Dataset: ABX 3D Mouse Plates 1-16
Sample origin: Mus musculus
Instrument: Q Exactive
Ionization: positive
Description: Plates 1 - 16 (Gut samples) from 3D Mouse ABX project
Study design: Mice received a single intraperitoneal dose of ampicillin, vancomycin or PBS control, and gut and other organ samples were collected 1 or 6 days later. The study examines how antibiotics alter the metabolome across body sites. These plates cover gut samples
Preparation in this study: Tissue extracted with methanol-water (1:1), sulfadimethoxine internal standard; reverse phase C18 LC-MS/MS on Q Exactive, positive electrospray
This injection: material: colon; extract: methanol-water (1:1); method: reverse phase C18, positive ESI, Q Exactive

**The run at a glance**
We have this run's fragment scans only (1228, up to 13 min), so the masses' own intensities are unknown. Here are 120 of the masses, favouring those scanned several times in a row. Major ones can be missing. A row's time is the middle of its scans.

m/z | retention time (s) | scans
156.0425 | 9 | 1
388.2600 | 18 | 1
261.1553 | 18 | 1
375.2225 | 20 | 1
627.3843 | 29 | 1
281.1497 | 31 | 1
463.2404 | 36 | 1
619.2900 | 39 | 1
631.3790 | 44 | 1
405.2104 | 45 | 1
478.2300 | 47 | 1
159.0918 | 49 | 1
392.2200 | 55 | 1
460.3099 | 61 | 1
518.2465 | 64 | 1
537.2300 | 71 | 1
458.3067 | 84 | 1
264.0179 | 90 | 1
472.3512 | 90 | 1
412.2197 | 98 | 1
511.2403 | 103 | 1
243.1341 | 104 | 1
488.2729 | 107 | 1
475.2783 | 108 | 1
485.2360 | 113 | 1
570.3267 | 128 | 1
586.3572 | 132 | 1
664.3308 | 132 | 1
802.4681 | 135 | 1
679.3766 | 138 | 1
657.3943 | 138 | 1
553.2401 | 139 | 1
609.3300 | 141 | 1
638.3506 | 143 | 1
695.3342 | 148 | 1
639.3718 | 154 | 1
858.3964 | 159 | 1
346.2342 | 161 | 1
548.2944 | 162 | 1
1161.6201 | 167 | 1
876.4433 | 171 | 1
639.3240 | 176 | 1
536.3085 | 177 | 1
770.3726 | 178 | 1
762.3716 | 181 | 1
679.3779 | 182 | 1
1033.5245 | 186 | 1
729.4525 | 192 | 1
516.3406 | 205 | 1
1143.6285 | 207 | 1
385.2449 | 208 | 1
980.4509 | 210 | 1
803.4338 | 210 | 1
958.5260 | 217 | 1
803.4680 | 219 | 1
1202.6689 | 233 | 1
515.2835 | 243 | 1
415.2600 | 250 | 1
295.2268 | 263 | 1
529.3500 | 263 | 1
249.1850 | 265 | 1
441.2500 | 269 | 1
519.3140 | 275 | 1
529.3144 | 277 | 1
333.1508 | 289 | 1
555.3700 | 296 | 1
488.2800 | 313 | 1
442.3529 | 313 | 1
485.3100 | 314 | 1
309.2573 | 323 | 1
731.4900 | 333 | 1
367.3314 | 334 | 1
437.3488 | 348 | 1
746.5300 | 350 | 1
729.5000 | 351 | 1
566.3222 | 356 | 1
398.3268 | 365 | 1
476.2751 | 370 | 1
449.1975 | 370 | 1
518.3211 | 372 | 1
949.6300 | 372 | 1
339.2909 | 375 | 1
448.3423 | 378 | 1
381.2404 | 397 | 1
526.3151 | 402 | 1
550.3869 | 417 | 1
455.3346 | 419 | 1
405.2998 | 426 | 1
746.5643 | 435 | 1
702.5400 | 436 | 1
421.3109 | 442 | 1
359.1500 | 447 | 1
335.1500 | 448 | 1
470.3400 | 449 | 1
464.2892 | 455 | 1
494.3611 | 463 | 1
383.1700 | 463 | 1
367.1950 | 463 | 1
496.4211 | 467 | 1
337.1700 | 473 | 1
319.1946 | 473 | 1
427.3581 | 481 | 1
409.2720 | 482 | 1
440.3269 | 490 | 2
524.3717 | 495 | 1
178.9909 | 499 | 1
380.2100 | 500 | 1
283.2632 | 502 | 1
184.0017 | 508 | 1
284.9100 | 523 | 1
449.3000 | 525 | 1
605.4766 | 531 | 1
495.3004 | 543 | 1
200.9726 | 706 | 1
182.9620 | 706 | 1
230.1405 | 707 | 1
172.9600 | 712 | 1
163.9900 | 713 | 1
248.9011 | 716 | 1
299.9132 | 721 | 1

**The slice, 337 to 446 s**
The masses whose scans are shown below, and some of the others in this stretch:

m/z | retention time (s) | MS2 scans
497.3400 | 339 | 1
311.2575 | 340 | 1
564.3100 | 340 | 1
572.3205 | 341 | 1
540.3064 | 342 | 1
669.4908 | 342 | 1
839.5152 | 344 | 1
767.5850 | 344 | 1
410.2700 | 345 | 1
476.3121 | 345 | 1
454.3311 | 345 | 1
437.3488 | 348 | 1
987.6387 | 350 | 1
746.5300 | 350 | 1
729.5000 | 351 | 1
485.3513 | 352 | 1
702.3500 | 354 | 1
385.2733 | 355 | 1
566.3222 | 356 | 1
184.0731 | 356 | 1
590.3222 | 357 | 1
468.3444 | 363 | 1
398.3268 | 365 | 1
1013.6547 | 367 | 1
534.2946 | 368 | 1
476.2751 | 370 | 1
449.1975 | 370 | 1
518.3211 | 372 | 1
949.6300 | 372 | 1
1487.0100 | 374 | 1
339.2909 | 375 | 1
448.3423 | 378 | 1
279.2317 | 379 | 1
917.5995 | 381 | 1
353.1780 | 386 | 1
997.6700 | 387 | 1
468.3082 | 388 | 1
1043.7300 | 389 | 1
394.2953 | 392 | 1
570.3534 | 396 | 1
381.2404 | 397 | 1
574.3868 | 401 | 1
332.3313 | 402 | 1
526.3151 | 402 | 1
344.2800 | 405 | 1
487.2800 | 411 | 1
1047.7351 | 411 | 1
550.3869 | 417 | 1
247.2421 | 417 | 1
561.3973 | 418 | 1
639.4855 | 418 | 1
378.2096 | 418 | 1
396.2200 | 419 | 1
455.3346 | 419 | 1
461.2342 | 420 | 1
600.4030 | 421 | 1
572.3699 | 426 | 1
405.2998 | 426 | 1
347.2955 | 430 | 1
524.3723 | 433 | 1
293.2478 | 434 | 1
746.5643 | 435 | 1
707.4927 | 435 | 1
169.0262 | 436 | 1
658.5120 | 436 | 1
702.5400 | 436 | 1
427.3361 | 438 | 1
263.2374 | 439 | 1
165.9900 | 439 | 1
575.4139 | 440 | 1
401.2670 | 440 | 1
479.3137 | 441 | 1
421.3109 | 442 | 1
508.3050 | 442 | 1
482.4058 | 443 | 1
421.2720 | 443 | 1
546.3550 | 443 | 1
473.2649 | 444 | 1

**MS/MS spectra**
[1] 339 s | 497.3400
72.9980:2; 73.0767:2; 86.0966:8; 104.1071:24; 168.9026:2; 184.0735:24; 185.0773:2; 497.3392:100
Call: Candidate ion formulas, none certain: C27H49N2O4S+ 0.10. By mass alone: 104.1071 C5H14NO+, 86.0966 C5H12N+, 73.0767 C3H9N2+. Commonly read as 104.1071 (choline), though other structures fit.

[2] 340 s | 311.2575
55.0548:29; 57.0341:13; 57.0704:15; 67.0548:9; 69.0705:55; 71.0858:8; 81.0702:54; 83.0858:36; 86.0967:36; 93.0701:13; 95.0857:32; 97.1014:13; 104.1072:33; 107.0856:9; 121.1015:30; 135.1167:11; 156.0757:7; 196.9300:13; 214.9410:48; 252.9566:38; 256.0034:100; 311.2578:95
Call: By mass alone: 135.1167 C10H15+, 121.1015 C9H13+, 107.0856 C8H11+, 104.1072 C5H14NO+, 97.1014 C7H13+, 95.0857 C7H11+, 93.0701 C7H9+, 86.0967 C5H12N+, 83.0858 C6H11+, 81.0702 C6H9+, 71.0858 C5H11+, 69.0705 C5H9+, 67.0548 C5H7+, 57.0704 C4H9+, 57.0341 C3H5O+, 55.0548 C4H7+. Commonly read as 104.1072 (choline), 86.0967 (leucine or isoleucine immonium), though other structures fit.

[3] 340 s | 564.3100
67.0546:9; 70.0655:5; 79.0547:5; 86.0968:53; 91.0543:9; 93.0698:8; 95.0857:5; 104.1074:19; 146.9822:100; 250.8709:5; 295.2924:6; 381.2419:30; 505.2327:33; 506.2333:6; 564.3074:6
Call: By mass alone: 104.1074 C5H14NO+, 95.0857 C7H11+, 93.0698 C7H9+, 91.0543 C7H7+, 86.0968 C5H12N+, 70.0655 C4H8N+, 67.0546 C5H7+. Commonly read as 104.1074 (choline), 86.0968 (leucine or isoleucine immonium), though other structures fit.

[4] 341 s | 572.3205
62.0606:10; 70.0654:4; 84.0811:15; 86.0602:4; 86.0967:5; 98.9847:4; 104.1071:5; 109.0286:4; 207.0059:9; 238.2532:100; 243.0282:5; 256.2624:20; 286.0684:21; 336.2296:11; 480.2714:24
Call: By mass alone: 86.0967 C5H12N+, 84.0811 C5H10N+, 62.0606 C2H8NO+.

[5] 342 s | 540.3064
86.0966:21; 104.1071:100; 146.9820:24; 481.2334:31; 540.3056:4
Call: Likely formula C26H48NO7P ([M+Na]+, ion C26H48NNaO7P+). Class: Glycerophospholipids.
Peak assignments:
m/z 86.0966 C5H12N+
m/z 104.1071 C5H14NO+
m/z 146.9820 C2H5NaO4P+
m/z 481.2334 C23H39NaO7P+ (C3H9N lost)
m/z 540.3056 precursor

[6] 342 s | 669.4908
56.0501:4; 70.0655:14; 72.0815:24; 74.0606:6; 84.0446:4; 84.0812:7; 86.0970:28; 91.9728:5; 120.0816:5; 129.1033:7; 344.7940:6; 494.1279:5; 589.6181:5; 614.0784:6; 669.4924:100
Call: By mass alone: 120.0816 C8H10N+, 86.0970 C5H12N+, 84.0812 C5H10N+, 84.0446 C4H6NO+, 74.0606 C3H8NO+, 72.0815 C4H10N+, 70.0655 C4H8N+, 56.0501 C3H6N+. Commonly read as 120.0816 (phenylalanine immonium), 86.0970 (leucine or isoleucine immonium), 84.0812 (lysine or pipecolate immonium), though other structures fit.

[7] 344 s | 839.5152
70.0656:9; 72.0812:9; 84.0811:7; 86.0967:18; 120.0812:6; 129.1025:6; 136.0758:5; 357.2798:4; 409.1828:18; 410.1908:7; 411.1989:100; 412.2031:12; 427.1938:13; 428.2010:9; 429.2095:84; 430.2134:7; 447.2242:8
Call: By mass alone: 136.0758 C8H10NO+, 120.0812 C8H10N+, 86.0967 C5H12N+, 84.0811 C5H10N+, 72.0812 C4H10N+, 70.0656 C4H8N+. Commonly read as 86.0967 (leucine or isoleucine immonium), though other structures fit.

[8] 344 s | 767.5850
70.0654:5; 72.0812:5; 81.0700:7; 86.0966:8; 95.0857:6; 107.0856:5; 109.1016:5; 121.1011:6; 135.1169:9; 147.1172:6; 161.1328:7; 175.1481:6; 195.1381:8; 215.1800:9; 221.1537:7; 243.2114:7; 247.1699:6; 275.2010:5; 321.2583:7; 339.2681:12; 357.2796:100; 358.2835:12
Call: Tentatively CC(CCC(=O)OC1CCC2(C)C(CCC3C2CC(O)C2(C)C(C(C)CCC(=O)O)CCC32)C1)C1CCC2C3CCC4CC(O)CCC4(C)C3CC(O)C12C or a related isomer (C48H78O7, [M+H]+). Class: Steroids and steroid derivatives.
Peak assignments:
m/z 81.0700 C6H9+
m/z 95.0857 C7H11+
m/z 107.0856 C8H11+
m/z 109.1016 C8H13+
m/z 121.1011 C9H13+
m/z 135.1169 C10H15+
m/z 147.1172 C11H15+
m/z 161.1328 C12H17+
m/z 175.1481 C13H19+
m/z 195.1381 C12H19O2+
m/z 215.1800 C16H23+
m/z 221.1537 C14H21O2+
m/z 243.2114 C18H27+
m/z 247.1699 C16H23O2+
m/z 275.2010 C18H27O2+
m/z 321.2583 C24H33+
m/z 339.2681 C24H35O+
m/z 357.2796 C24H37O2+

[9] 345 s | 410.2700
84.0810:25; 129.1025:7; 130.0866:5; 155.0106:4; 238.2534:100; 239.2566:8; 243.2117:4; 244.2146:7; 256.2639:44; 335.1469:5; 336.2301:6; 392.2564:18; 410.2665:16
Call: Candidate ion formulas, none certain: C26H36NO3+ 0.87. Assuming C26H36NO3+: peaks explained: 243.2117 C18H27+, 130.0866 C6H12NO2+, 84.0810 C5H10N+.

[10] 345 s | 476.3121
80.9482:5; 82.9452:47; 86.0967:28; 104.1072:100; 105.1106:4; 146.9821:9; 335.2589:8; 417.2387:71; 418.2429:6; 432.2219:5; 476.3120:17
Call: Likely the lipid LPC O-14:0 (C22H48NO6P, [M+Na]+).
Peak assignments:
m/z 86.0967 C5H12N+
m/z 104.1072 C5H14NO+
m/z 146.9821 C2H5NaO4P+
m/z 335.2589 C21H35O3+
m/z 417.2387 C19H39NaO6P+ (C3H9N lost)
m/z 476.3120 precursor

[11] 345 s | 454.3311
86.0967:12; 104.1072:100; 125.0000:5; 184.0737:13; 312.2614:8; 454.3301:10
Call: Elutes with scan 10, and together they fit one molecule, C22H48NO6P, as [M+Na]+ there and [M+H]+ here. Likely the lipid LPC O-14:0 (C22H48NO6P, [M+H]+).
Peak assignments:
m/z 86.0967 C5H12N+
m/z 104.1072 C5H14NO+
m/z 125.0000 C2H6O4P+
m/z 184.0737 C5H15NO4P+
m/z 454.3301 precursor

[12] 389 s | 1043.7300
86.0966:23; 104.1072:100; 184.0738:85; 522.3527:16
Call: By mass alone: 104.1072 C5H14NO+, 86.0966 C5H12N+. Commonly read as 104.1072 (choline), though other structures fit.

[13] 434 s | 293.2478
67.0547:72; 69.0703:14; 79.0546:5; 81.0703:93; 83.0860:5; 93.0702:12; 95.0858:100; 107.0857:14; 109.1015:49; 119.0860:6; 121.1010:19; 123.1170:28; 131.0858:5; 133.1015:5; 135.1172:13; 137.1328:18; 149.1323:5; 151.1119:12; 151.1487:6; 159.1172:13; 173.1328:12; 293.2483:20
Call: Tentatively the lipid FA 18:3 methyl ester (C19H32O2, [M+H]+).
Peak assignments:
m/z 67.0547 C5H7+
m/z 69.0703 C5H9+
m/z 79.0546 C6H7+
m/z 81.0703 C6H9+
m/z 83.0860 C6H11+
m/z 93.0702 C7H9+
m/z 95.0858 C7H11+
m/z 107.0857 C8H11+
m/z 109.1015 C8H13+
m/z 119.0860 C9H11+
m/z 121.1010 C9H13+
m/z 123.1170 C9H15+
m/z 131.0858 C10H11+
m/z 133.1015 C10H13+
m/z 135.1172 C10H15+
m/z 137.1328 C10H17+
m/z 149.1323 C11H17+
m/z 151.1119 C10H15O+
m/z 151.1487 C11H19+
m/z 159.1172 C12H15+
m/z 293.2483 precursor

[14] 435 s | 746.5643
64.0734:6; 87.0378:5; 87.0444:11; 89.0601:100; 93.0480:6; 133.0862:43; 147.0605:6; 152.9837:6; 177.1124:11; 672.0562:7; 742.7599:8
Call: Likely formula C37H76O13 ([M+NH4]+, ion C37H80NO13+). Class: Organooxygen compounds.
Peak assignments:
m/z 87.0444 C4H7O2+
m/z 89.0601 C4H9O2+
m/z 133.0862 C6H13O3+
m/z 177.1124 C8H17O4+
Structure candidates for C37H76O13 [M+NH4]+, most likely first:
CCCCCCCCCCCCCOCCOCCOCCOCCOCCOCCOCCOCCOCCOCCOCCOCCO, p=46%
CC(C)CCCCCCCCCCOCCOCCOCCOCCOCCOCCOCCOCCOCCOCCOCCOCCO, p=4%
not listed, p=50%

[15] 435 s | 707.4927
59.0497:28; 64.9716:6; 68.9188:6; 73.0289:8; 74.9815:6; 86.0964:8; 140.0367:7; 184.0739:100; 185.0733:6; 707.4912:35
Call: By mass alone: 86.0964 C5H12N+, 73.0289 C3H5O2+, 59.0497 C3H7O+.

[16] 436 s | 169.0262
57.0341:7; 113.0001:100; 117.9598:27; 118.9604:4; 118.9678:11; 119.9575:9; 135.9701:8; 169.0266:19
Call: Likely formula C4H9O5P ([M+H]+, ion C4H10O5P+). Class: Organic phosphoric acids and derivatives. This scan alone may not settle the call.
Peak assignments:
m/z 57.0341 C3H5O+
m/z 113.0001 CH6O4P+ (C3H4O lost)
m/z 169.0266 precursor
Structure candidates for C4H9O5P [M+H]+, most likely first:
methyl oxiran-2-ylmethyl hydrogen phosphate, COP(=O)(O)OCC1CO1, p=12%
COP1(=O)OCC(O)CO1, p=3%
not listed, p=85%

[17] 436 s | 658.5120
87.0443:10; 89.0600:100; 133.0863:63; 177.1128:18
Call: Likely formula C33H68O11 ([M+NH4]+, ion C33H72NO11+). Class: Organooxygen compounds.
Peak assignments:
m/z 87.0443 C4H7O2+
m/z 89.0600 C4H9O2+
m/z 133.0863 C6H13O3+
m/z 177.1128 C8H17O4+
Structure candidates for C33H68O11 [M+NH4]+, most likely first:
C13-Alcohol-10-ethoxylate, CCCCCCCCCCCCCOCCOCCOCCOCCOCCOCCOCCOCCOCCOCCO, p=23%
CCCCCCCCCCCC(C)OCCOCCOCCOCCOCCOCCOCCOCCOCCOCCO, p=20%
CC(C)CCCCCCCCCCOCCOCCOCCOCCOCCOCCOCCOCCOCCOCCO, p=5%
not listed, p=52%

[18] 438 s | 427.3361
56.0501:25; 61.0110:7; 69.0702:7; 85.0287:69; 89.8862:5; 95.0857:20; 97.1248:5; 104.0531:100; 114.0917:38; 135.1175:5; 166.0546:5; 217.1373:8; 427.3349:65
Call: Tentative composition C24H47N2O2S+. This ion alone may not settle the call.
Peak assignments:
m/z 56.0501 C3H6N+
m/z 61.0110 C2H5S+
m/z 69.0702 C5H9+
m/z 85.0287 C4H5O2+
m/z 95.0857 C7H11+
m/z 104.0531 C4H10NS+
m/z 114.0917 C6H12NO+
m/z 135.1175 C10H15+
m/z 217.1373 C10H21N2OS+
m/z 427.3349 precursor

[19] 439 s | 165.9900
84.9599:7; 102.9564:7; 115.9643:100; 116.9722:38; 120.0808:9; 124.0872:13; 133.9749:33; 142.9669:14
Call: Reads as inorganic or metal-containing ion.

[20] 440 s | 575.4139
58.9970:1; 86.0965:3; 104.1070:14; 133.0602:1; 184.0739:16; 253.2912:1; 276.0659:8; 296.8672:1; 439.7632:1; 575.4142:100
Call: By mass alone: 104.1070 C5H14NO+, 86.0965 C5H12N+. Commonly read as 104.1070 (choline), though other structures fit.

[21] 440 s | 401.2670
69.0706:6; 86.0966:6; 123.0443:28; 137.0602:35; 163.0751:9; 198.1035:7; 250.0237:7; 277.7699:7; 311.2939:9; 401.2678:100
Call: By mass alone: 137.0602 C8H9O2+, 123.0443 C7H7O2+, 86.0966 C5H12N+, 69.0706 C5H9+. Commonly read as 86.0966 (leucine or isoleucine immonium), though other structures fit.

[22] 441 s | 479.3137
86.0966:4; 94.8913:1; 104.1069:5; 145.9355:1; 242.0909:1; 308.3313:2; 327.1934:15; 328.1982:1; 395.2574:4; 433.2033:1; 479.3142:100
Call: By mass alone: 104.1069 C5H14NO+, 86.0966 C5H12N+. Commonly read as 104.1069 (choline), 86.0966 (leucine or isoleucine immonium), though other structures fit.

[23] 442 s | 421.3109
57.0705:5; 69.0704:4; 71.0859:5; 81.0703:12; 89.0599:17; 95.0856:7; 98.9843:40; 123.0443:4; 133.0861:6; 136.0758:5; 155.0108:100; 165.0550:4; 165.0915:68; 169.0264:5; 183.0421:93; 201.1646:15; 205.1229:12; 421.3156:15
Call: Tentative composition C29H41O2+. This scan alone may not settle the call. Much of the strong signal is not assigned to this ion.

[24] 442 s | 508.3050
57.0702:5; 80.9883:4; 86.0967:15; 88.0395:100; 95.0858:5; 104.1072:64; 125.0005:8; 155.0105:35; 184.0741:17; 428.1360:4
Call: Tentative composition C24H47NO8P+. Class: Glycerophospholipids.
Peak assignments:
m/z 57.0702 C4H9+
m/z 86.0967 C5H12N+
m/z 88.0395 C3H6NO2+
m/z 95.0858 C7H11+
m/z 104.1072 C5H14NO+
m/z 125.0005 C2H6O4P+
m/z 155.0105 C3H8O5P+
m/z 184.0741 C5H15NO4P+

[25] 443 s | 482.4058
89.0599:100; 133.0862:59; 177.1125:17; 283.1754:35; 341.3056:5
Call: Likely formula C25H52O7 ([M+NH4]+, ion C25H56NO7+). Class: Organooxygen compounds.
Peak assignments:
m/z 283.1754 C12H27O7+
Structure candidates for C25H52O7 [M+NH4]+, most likely first:
CCCCCCCCCCCCCOCCOCCOCCOCCOCCOCCO, p=27%
CCCCCCCCCCCC(C)OCCOCCOCCOCCOCCOCCO (in silico), p=8%
not listed, p=65%

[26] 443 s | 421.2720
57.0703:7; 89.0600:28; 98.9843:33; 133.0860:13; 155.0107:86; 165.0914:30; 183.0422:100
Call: Tentative composition C21H42O6P+.
Peak assignments:
m/z 57.0703 C4H9+
m/z 98.9843 H4O4P+
m/z 155.0107 C3H8O5P+
m/z 165.0914 C10H13O2+
m/z 183.0422 C5H12O5P+

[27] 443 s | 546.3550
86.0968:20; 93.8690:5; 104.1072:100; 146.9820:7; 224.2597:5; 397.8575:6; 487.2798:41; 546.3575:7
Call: Tentatively the lipid LPC 18:0 (C26H54NO7P, [M+Na]+).
Peak assignments:
m/z 86.0968 C5H12N+
m/z 104.1072 C5H14NO+
m/z 146.9820 C2H5NaO4P+
m/z 487.2798 C23H45NaO7P+ (C3H9N lost)
m/z 546.3575 precursor

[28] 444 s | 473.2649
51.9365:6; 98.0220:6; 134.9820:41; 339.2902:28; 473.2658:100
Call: Tentative composition C22H43NaO7P+.
Peak assignments:
m/z 134.9820 CH5NaO4P+
m/z 339.2902 C21H39O3+
m/z 473.2658 precursor
Structure candidates for C22H43O7P [M+Na]+, most likely first:
CCCCCCCCC=CCCCCCCCC(=O)OC(CO)COP(=O)(O)OC, p=40%
CCCCCCCCC=CCCCCCCCC(=O)OCC(O)COP(=O)(O)OC, p=5%
not listed, p=55%

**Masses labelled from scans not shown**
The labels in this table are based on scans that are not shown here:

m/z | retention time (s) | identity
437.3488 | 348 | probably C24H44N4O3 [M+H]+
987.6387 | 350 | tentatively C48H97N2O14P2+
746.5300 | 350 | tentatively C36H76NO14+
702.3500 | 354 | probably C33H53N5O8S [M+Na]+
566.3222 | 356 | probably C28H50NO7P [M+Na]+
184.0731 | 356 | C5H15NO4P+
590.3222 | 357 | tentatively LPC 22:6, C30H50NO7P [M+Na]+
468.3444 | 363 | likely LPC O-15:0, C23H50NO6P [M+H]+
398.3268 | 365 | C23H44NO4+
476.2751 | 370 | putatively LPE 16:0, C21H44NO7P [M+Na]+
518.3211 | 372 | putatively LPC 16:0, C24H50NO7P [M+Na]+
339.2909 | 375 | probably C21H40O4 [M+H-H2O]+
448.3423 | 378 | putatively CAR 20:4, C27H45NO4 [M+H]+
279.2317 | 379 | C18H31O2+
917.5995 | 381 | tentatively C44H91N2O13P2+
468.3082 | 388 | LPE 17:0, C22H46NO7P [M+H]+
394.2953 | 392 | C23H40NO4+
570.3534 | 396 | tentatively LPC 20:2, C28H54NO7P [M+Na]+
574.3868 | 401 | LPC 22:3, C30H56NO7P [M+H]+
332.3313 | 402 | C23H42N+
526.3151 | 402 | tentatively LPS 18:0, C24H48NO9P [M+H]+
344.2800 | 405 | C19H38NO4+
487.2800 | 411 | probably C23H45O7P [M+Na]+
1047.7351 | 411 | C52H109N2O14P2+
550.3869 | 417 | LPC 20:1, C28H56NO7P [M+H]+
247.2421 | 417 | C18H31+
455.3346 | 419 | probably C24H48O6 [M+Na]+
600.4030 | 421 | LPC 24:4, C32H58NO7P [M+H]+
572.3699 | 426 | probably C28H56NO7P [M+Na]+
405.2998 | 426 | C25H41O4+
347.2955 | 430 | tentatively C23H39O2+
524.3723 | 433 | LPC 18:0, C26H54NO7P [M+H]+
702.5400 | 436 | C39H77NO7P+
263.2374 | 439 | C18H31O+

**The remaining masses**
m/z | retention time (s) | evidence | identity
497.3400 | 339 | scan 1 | no label
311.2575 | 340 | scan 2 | no label
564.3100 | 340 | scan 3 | no label
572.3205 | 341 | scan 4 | no label
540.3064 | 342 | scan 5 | probably C26H48NO7P [M+Na]+
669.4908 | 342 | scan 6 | no label
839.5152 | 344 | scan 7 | no label
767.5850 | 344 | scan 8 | tentatively CC(CCC(=O)OC1CCC2(C)C(CCC3C2CC(O)C2(C)C(C(C)CCC(=O)O)CCC32)C1)C1CCC2C3CCC4CC(O)CCC4(C)C3CC(O)C12C or an isomer, C48H78O7 [M+H]+
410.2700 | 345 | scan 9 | no label
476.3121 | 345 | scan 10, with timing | probably [M+Na]+ of the molecule that gives 454.3311 (likely LPC O-14:0)
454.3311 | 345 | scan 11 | likely LPC O-14:0, C22H48NO6P [M+H]+
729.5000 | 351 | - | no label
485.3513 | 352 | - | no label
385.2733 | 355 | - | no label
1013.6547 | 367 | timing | probably [2M+Na]+ of the molecule that gives 518.3211 (putatively LPC 16:0)
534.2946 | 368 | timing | probably [M+K]+ of the molecule that gives 518.3211 (putatively LPC 16:0)
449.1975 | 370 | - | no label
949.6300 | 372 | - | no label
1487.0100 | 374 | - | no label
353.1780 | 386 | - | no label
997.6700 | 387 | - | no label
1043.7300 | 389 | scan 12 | no label
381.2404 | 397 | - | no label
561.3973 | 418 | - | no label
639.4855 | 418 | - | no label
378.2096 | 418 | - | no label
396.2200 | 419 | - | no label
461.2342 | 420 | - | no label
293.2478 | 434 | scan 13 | tentatively FA 18:3 methyl ester, C19H32O2 [M+H]+
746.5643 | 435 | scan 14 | probably C37H76O13 [M+NH4]+
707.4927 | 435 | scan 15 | no label
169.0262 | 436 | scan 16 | probably C4H9O5P [M+H]+
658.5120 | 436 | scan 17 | probably C33H68O11 [M+NH4]+
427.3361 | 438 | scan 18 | tentatively C24H47N2O2S+
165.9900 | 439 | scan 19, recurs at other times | probably an inorganic or metal-containing ion (perhaps background, or a peak's tail)
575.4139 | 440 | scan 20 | no label
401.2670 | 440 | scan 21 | no label
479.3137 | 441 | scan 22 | no label
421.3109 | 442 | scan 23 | tentatively C29H41O2+ (the spectrum may be mixed)
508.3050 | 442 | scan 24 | tentatively C24H47NO8P+
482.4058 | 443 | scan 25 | probably C25H52O7 [M+NH4]+
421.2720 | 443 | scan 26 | tentatively C21H42O6P+
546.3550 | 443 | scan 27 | tentatively LPC 18:0, C26H54NO7P [M+Na]+
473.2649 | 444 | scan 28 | tentatively C22H43NaO7P+

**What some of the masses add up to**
- At 345 s, 2 masses probably come from one molecule, likely LPC O-14:0 (C22H48NO6P): 454.3311 [M+H]+ and 476.3121 [M+Na]+.
- At 372 s, 3 masses probably come from one molecule, putatively LPC 16:0 (C24H50NO7P): 518.3211 [M+Na]+, 534.2946 [M+K]+ and 1013.6547 [2M+Na]+.